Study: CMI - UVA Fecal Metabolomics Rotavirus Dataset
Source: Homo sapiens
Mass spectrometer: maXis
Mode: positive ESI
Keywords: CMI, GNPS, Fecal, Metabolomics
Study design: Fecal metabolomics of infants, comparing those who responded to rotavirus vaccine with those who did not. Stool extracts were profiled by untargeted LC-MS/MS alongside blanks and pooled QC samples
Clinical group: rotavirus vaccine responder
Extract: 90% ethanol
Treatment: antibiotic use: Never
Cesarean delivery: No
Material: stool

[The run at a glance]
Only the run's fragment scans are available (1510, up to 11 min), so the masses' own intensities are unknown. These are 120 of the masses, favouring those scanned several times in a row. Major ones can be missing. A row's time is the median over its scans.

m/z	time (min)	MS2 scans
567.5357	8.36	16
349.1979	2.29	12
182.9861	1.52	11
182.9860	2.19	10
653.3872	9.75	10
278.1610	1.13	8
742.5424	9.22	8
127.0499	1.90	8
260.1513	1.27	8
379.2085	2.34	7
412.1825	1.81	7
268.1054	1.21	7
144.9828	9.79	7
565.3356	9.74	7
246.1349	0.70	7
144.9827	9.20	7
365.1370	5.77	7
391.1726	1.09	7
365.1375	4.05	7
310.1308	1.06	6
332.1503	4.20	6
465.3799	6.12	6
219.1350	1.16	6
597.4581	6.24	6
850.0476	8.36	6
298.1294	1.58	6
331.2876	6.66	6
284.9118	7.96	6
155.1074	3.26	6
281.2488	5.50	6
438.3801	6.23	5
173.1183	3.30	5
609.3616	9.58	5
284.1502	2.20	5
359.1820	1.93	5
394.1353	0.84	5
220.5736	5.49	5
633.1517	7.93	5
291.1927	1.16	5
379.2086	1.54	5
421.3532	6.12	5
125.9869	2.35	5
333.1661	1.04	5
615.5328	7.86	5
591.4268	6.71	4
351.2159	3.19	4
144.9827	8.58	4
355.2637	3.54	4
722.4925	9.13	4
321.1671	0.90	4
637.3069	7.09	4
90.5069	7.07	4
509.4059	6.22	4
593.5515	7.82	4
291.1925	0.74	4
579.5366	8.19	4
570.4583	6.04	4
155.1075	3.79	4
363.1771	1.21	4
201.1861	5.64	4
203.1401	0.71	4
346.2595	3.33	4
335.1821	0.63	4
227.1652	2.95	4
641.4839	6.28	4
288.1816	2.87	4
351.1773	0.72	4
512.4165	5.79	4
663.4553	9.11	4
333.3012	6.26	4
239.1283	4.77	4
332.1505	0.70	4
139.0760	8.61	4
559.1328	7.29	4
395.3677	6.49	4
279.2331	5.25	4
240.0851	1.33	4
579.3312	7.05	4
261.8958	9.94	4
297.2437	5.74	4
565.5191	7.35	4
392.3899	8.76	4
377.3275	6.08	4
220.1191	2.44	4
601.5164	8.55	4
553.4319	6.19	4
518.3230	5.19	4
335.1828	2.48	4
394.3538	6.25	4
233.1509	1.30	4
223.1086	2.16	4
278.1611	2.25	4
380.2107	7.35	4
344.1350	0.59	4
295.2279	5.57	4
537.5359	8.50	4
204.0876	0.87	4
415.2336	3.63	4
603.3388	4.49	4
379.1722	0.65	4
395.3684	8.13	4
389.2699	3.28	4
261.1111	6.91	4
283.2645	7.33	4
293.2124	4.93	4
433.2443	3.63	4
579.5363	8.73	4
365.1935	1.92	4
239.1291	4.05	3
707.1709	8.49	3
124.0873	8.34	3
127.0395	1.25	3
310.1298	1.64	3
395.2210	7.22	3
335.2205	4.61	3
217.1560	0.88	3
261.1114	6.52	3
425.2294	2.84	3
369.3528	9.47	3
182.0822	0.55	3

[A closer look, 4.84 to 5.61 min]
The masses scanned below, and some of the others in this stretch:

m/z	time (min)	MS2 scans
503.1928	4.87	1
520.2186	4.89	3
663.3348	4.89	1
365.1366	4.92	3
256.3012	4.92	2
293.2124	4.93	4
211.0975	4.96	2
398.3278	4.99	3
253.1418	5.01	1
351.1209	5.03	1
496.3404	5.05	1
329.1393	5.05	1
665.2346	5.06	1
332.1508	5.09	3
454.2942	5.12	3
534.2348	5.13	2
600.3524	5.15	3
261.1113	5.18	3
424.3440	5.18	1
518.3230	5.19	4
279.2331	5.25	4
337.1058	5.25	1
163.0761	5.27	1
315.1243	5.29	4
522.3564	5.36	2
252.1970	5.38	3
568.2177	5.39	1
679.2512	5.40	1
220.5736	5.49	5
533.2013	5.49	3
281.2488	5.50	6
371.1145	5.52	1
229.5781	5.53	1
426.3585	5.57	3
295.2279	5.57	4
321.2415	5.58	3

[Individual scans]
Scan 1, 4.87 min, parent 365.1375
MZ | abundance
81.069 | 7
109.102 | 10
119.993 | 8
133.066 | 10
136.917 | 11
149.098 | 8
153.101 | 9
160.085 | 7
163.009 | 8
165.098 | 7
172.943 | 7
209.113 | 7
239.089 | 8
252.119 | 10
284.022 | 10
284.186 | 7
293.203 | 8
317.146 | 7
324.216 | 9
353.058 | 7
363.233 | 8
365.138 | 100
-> Best ion formula, uncertain: C20H22NaO5+. A better scan would help confirm this.

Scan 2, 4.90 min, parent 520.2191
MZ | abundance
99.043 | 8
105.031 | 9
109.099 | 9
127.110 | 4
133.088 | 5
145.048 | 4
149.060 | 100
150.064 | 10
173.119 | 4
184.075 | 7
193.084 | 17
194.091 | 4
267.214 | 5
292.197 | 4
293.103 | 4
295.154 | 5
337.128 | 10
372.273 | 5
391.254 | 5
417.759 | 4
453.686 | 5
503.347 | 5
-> C26H34NO10+; most likely C26H30O10 as [M+NH4]+. No structure assigned. A better scan would help confirm this. (p = 0.91).
Ranked candidates for C26H30O10 [M+NH4]+: O=C(CCC(=O)OCCOCCOC(=O)c1ccccc1)OCCOCCOC(=O)c1ccccc1 (in silico): 0.21; not listed: 0.79
Fragment ions: m/z 149.060 C9H9O2+; m/z 184.075 C12H10NO+; m/z 293.103 C15H17O6+; m/z 295.154 C16H23O5+; m/z 337.128 C17H21O7+

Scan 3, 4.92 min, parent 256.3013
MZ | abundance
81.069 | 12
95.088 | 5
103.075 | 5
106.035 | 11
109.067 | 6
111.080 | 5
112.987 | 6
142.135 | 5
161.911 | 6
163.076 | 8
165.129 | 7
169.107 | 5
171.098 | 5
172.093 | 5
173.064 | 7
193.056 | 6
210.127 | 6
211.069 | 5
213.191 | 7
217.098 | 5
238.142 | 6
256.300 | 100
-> Best ion formula, uncertain: C17H38N+.

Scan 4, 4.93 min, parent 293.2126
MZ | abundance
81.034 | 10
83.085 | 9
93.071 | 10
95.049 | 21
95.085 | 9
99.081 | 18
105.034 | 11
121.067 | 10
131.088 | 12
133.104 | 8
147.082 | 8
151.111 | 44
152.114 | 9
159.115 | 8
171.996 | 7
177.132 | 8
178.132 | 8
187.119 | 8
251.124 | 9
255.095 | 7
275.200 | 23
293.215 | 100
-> Formula candidates: C18H29O3+ 0.93. If C18H29O3+: assigned ions: 275.200 C18H27O2+, 151.111 C10H15O+, 147.082 C10H11O+, 105.034 C7H5O+, 99.081 C6H11O+, 95.085 C7H11+, 95.049 C6H7O+, 93.071 C7H9+, 83.085 C6H11+, 81.034 C5H5O+.

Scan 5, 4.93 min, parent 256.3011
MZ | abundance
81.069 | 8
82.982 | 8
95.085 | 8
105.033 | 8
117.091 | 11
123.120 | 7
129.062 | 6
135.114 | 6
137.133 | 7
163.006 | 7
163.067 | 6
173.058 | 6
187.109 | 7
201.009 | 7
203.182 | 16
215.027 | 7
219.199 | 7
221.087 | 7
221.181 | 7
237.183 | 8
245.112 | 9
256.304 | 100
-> No confident match or formula.

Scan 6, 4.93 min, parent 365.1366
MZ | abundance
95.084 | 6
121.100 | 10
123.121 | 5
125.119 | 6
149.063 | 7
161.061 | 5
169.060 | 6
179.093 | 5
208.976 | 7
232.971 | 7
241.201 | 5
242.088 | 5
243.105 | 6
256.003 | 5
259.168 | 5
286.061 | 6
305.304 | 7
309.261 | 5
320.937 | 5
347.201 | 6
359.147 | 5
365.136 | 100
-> Best ion formula, uncertain: C20H22NaO5+. A better scan would help confirm this.

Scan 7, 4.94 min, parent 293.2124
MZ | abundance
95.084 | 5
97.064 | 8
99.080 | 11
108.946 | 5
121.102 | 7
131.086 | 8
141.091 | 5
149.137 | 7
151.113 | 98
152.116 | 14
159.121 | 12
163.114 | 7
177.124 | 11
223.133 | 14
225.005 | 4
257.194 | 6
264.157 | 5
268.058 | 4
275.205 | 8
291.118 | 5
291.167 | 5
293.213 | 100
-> C18H29O3+; most likely C18H28O3 as [M+H]+. No structure assigned. (p = 0.75).
Ranked candidates for C18H28O3 [M+H]+: Mueggelone, CCC=CCC1OC1C=CC1CCCCCCCC(=O)O1: 0.19; 12,13(S)-EOTrE, CCC=CCC1OC1=CC=CCCCCCCCC(=O)O: 0.11; not listed: 0.70
Fragment ions: m/z 97.064 C6H9O+; m/z 99.080 C6H11O+; m/z 121.102 C9H13+; m/z 131.086 C10H11+; m/z 141.091 C8H13O2+; m/z 151.113 C10H15O+; m/z 223.133 C13H19O3+ (C5H10 lost); m/z 293.213 C18H29O3+ (precursor)

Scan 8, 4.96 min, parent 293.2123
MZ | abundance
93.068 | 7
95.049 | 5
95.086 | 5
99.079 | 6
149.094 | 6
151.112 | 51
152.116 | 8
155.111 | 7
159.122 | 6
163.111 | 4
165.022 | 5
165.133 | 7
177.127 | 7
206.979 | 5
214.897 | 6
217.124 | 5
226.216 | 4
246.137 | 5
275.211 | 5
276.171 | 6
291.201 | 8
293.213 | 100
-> C18H29O3+; most likely C18H28O3 as [M+H]+. No structure assigned.

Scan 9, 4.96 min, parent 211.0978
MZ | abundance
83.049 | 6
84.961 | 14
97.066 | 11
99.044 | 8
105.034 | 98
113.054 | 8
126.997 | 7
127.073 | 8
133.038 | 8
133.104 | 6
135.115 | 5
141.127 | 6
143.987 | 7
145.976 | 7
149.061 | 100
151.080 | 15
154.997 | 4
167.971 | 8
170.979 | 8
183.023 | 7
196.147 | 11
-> C11H15O4+; most likely C11H14O4 as [M+H]+. No structure assigned. Much of the strong signal is not assigned to this ion.

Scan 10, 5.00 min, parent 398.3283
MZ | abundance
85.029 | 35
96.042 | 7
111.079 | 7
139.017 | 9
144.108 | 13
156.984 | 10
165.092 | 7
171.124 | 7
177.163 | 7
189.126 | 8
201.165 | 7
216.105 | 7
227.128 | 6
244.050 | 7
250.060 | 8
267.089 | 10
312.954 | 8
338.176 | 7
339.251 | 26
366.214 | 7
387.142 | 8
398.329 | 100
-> Best ion formula, uncertain: C23H44NO4+.

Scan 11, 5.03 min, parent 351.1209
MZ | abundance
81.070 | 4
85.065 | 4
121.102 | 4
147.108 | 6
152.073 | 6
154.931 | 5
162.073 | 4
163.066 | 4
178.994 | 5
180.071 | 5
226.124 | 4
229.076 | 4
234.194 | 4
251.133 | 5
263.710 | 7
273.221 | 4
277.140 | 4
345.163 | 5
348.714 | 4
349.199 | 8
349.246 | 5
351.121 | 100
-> The ion is C19H20NaO5+. Another ion of the same compound would help confirm this.

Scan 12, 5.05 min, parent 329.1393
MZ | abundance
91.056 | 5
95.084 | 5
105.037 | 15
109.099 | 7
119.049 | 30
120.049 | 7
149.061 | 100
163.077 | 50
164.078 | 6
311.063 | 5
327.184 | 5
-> [M+H]+ of C19H20O5; best candidate, uncertain: 2-(2-benzoyloxyethoxy)ethyl 4-methylbenzoate, Cc1ccc(C(=O)OCCOCCOC(=O)c2ccccc2)cc1. (p = 0.57).
Ranked candidates for C19H20O5 [M+H]+: 2-(2-benzoyloxyethoxy)ethyl 4-methylbenzoate, Cc1ccc(C(=O)OCCOCCOC(=O)c2ccccc2)cc1: 0.57; not listed: 0.43
Fragment ions: m/z 91.056 C7H7+; m/z 119.049 C8H7O+; m/z 149.061 C9H9O2+; m/z 163.077 C10H11O2+

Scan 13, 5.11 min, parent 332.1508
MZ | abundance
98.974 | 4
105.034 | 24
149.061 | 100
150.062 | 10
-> C18H18O5, seen as [M+NH4]+; assigned to Diethylene glycol dibenzoate, O=C(OCCOCCOC(=O)c1ccccc1)c1ccccc1. A better scan would help confirm this. (p = 0.91).
Ranked candidates for C18H18O5 [M+NH4]+: Diethylene glycol dibenzoate, O=C(OCCOCCOC(=O)c1ccccc1)c1ccccc1: 0.91; not listed: 0.09
Fragment ions: m/z 105.034 C7H5O+ benzoyl; m/z 149.061 C9H9O2+

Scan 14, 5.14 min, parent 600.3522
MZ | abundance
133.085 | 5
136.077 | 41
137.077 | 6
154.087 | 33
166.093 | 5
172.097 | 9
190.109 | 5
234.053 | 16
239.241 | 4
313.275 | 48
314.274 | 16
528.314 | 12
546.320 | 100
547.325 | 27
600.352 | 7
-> Losses from the precursor: 3 H2O to 546.320. By mass alone: 136.077 C8H10NO+.

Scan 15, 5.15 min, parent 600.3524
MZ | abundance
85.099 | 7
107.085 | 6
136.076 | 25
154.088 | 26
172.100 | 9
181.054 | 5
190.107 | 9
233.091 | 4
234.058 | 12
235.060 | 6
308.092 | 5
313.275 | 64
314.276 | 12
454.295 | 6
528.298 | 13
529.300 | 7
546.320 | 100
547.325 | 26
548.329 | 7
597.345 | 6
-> Formula candidates: C25H56NNaO11P+ 0.70. If C25H56NNaO11P+: assigned ions: 454.295 C21H45NO7P+, 313.275 C19H37O3+, 233.091 C8H19NaO4P+, 190.107 C8H16NO4+, 136.076 C8H10NO+, 107.085 C8H11+. Losses from the precursor: 3 H2O to 546.320.

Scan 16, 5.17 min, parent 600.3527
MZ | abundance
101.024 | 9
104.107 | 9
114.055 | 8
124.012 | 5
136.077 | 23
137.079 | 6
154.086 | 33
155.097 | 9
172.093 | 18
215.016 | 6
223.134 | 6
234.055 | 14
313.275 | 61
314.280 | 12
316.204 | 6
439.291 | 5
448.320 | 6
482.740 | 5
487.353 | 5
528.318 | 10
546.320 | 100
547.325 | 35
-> Losses from the precursor: 3 H2O to 546.320. By mass alone: 114.055 C5H8NO2+, 104.107 C5H14NO+, 101.024 C4H5O3+.

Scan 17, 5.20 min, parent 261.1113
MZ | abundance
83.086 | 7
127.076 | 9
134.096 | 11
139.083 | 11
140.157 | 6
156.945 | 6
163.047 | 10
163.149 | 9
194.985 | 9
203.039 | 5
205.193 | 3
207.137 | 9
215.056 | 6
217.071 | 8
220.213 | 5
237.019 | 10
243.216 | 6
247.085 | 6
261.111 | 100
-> Best ion formula, uncertain: C13H18NaO4+. A better scan would help confirm this.

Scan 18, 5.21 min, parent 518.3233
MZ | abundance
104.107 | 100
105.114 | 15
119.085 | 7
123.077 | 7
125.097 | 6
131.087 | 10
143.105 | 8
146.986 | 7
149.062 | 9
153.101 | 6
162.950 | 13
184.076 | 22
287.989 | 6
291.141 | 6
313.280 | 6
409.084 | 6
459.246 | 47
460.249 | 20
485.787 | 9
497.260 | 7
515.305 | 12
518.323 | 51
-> Likely the lipid LPC 16:0 (C24H50NO7P, [M+Na]+). (p = 0.89).
Fragment ions: m/z 104.107 C5H14NO+; m/z 123.077 C6H12NaO+; m/z 125.097 C8H13O+; m/z 184.076 C12H10NO+; m/z 459.246 C21H41NaO7P+ (C3H9N lost); m/z 518.323 C24H50NNaO7P+ (precursor)

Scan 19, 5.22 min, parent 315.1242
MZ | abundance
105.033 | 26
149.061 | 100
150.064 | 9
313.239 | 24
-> Likely Diethylene glycol dibenzoate, O=C(OCCOCCOC(=O)c1ccccc1)c1ccccc1 (C18H18O5, [M+H]+). (p = 0.83).
Ranked candidates for C18H18O5 [M+H]+: Diethylene glycol dibenzoate, O=C(OCCOCCOC(=O)c1ccccc1)c1ccccc1: 0.83; not listed: 0.17
Fragment ions: m/z 105.033 C7H5O+ benzoyl; m/z 149.061 C9H9O2+

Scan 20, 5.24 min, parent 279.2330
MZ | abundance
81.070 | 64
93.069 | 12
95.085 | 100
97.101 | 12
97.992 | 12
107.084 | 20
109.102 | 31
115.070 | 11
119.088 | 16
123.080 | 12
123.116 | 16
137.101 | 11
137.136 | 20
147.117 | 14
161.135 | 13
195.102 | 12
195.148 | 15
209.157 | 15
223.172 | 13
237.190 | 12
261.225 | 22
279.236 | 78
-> Formula candidates: C18H31O2+ 0.88. If C18H31O2+: fragments: 147.117 C11H15+, 123.116 C9H15+, 123.080 C8H11O+, 109.102 C8H13+, 97.101 C7H13+, 95.085 C7H11+, 81.070 C6H9+.

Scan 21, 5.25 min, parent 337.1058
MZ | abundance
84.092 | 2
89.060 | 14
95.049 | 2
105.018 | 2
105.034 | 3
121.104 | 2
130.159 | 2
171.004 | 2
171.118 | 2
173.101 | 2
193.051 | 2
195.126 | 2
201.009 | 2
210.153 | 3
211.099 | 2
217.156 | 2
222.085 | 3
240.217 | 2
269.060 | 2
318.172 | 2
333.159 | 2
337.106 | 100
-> The ion is C18H18NaO5+. Another ion of the same compound would help confirm this.

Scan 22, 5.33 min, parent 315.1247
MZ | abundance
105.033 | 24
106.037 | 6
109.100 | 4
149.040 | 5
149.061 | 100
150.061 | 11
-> Likely Diethylene glycol dibenzoate, O=C(OCCOCCOC(=O)c1ccccc1)c1ccccc1 or a close isomer (C18H18O5, [M+H]+). (p = 0.84).
Ranked candidates for C18H18O5 [M+H]+: Diethylene glycol dibenzoate, O=C(OCCOCCOC(=O)c1ccccc1)c1ccccc1: 0.42; not listed: 0.58
Fragment ions: m/z 105.033 C7H5O+; m/z 149.061 C9H9O2+

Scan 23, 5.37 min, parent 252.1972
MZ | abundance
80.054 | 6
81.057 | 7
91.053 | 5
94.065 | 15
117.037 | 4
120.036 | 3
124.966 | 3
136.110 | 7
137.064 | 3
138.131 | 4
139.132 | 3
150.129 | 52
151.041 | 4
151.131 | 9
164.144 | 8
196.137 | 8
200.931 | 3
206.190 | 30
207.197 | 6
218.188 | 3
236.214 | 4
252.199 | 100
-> Formula candidates: C15H26NO2+ 0.73. If right, neutral C15H25NO2, [M+H]+. If C15H26NO2+: assigned ions: 206.190 C14H24N+, 164.144 C11H18N+, 150.129 C10H16N+, 94.065 C6H8N+. Losses from the precursor: CH2O2 to 206.190.

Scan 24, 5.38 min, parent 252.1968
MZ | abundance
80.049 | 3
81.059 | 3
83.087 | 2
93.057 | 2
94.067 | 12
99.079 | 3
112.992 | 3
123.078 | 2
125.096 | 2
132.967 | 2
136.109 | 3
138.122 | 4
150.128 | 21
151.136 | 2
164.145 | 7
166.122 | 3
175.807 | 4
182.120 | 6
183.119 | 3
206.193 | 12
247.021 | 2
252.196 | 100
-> The ion is C15H26NO2+.

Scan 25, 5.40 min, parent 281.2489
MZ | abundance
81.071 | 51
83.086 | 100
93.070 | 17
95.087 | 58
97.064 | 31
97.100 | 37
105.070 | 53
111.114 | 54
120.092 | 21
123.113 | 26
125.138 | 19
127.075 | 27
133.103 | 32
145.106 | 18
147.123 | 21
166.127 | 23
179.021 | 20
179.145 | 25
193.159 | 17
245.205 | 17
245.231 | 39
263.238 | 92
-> The ion is C18H33O2+.

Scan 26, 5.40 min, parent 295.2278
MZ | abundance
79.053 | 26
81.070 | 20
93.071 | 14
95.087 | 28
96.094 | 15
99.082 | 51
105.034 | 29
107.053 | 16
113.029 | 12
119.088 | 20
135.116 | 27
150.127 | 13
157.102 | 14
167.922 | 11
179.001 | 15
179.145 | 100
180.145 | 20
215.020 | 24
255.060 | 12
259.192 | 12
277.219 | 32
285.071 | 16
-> The ion is C18H31O3+. A better scan would help confirm this. Much of the strong signal is not assigned to this ion.

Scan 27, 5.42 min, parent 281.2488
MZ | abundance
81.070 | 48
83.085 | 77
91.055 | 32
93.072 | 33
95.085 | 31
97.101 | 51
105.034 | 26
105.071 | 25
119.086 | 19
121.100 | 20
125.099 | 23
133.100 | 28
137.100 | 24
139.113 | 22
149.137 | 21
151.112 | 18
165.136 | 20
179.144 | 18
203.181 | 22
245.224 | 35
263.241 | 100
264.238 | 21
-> The ion is C18H33O2+.

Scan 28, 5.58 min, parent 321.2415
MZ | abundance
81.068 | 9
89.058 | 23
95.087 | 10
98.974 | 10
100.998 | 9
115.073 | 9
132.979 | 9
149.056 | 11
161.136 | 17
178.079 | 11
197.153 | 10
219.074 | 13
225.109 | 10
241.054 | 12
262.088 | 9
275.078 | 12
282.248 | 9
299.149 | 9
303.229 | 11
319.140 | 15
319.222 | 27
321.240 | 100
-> Losses from the precursor: H2O to 303.229. By mass alone: 95.087 C7H11+.

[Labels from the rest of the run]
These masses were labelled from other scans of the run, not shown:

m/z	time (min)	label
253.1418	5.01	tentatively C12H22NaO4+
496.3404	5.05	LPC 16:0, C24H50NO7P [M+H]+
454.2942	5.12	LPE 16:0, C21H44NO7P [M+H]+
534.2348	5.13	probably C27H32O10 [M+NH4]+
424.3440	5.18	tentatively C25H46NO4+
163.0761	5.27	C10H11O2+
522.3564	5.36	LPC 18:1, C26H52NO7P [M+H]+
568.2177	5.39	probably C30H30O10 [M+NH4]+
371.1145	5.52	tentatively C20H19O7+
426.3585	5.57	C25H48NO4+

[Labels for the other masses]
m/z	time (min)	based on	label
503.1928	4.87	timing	probably [M+H]+ of the molecule that gives 520.2186 (C26H30O10)
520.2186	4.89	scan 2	probably C26H30O10 [M+NH4]+
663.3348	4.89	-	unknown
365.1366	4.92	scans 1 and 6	tentatively C20H22NaO5+
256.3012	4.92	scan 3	tentatively C17H38N+
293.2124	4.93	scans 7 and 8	probably C18H28O3 [M+H]+
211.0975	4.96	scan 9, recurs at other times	probably C11H14O4 [M+H]+ (the spectrum may be mixed) (perhaps background, or a peak's tail)
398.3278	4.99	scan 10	tentatively C23H44NO4+
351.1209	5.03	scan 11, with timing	probably [M+Na]+ of the molecule that gives 329.1393 (tentatively 2-(2-benzoyloxyethoxy)ethyl 4-methylbenzoate), usually a lab contaminant
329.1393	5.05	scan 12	tentatively 2-(2-benzoyloxyethoxy)ethyl 4-methylbenzoate, C19H20O5 [M+H]+, usually a lab contaminant
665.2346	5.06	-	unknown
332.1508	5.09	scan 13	likely Diethylene glycol dibenzoate, C18H18O5 [M+NH4]+, usually a lab contaminant
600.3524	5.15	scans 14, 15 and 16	unknown
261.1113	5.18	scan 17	tentatively C13H18NaO4+
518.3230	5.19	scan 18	likely LPC 16:0, C24H50NO7P [M+Na]+
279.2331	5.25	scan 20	unknown
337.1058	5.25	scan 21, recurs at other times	probably C18H18NaO5+ (perhaps background, or a peak's tail)
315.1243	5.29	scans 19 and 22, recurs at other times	likely Diethylene glycol dibenzoate, C18H18O5 [M+H]+, usually a lab contaminant (perhaps background, or a peak's tail)
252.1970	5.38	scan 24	probably C15H26NO2+
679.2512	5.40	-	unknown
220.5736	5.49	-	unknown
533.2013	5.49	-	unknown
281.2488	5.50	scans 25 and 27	probably C18H33O2+
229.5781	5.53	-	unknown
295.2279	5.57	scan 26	probably C18H31O3+ (the spectrum may be mixed)
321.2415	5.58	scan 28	unknown

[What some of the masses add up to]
- At 4.89 min, 2 masses probably come from one molecule, C26H30O10: 520.2186 [M+NH4]+ and 503.1928 [M+H]+.
- At 5.05 min, 2 masses probably come from one molecule, tentatively 2-(2-benzoyloxyethoxy)ethyl 4-methylbenzoate (C19H20O5), usually a lab contaminant: 329.1393 [M+H]+ and 351.1209 [M+Na]+.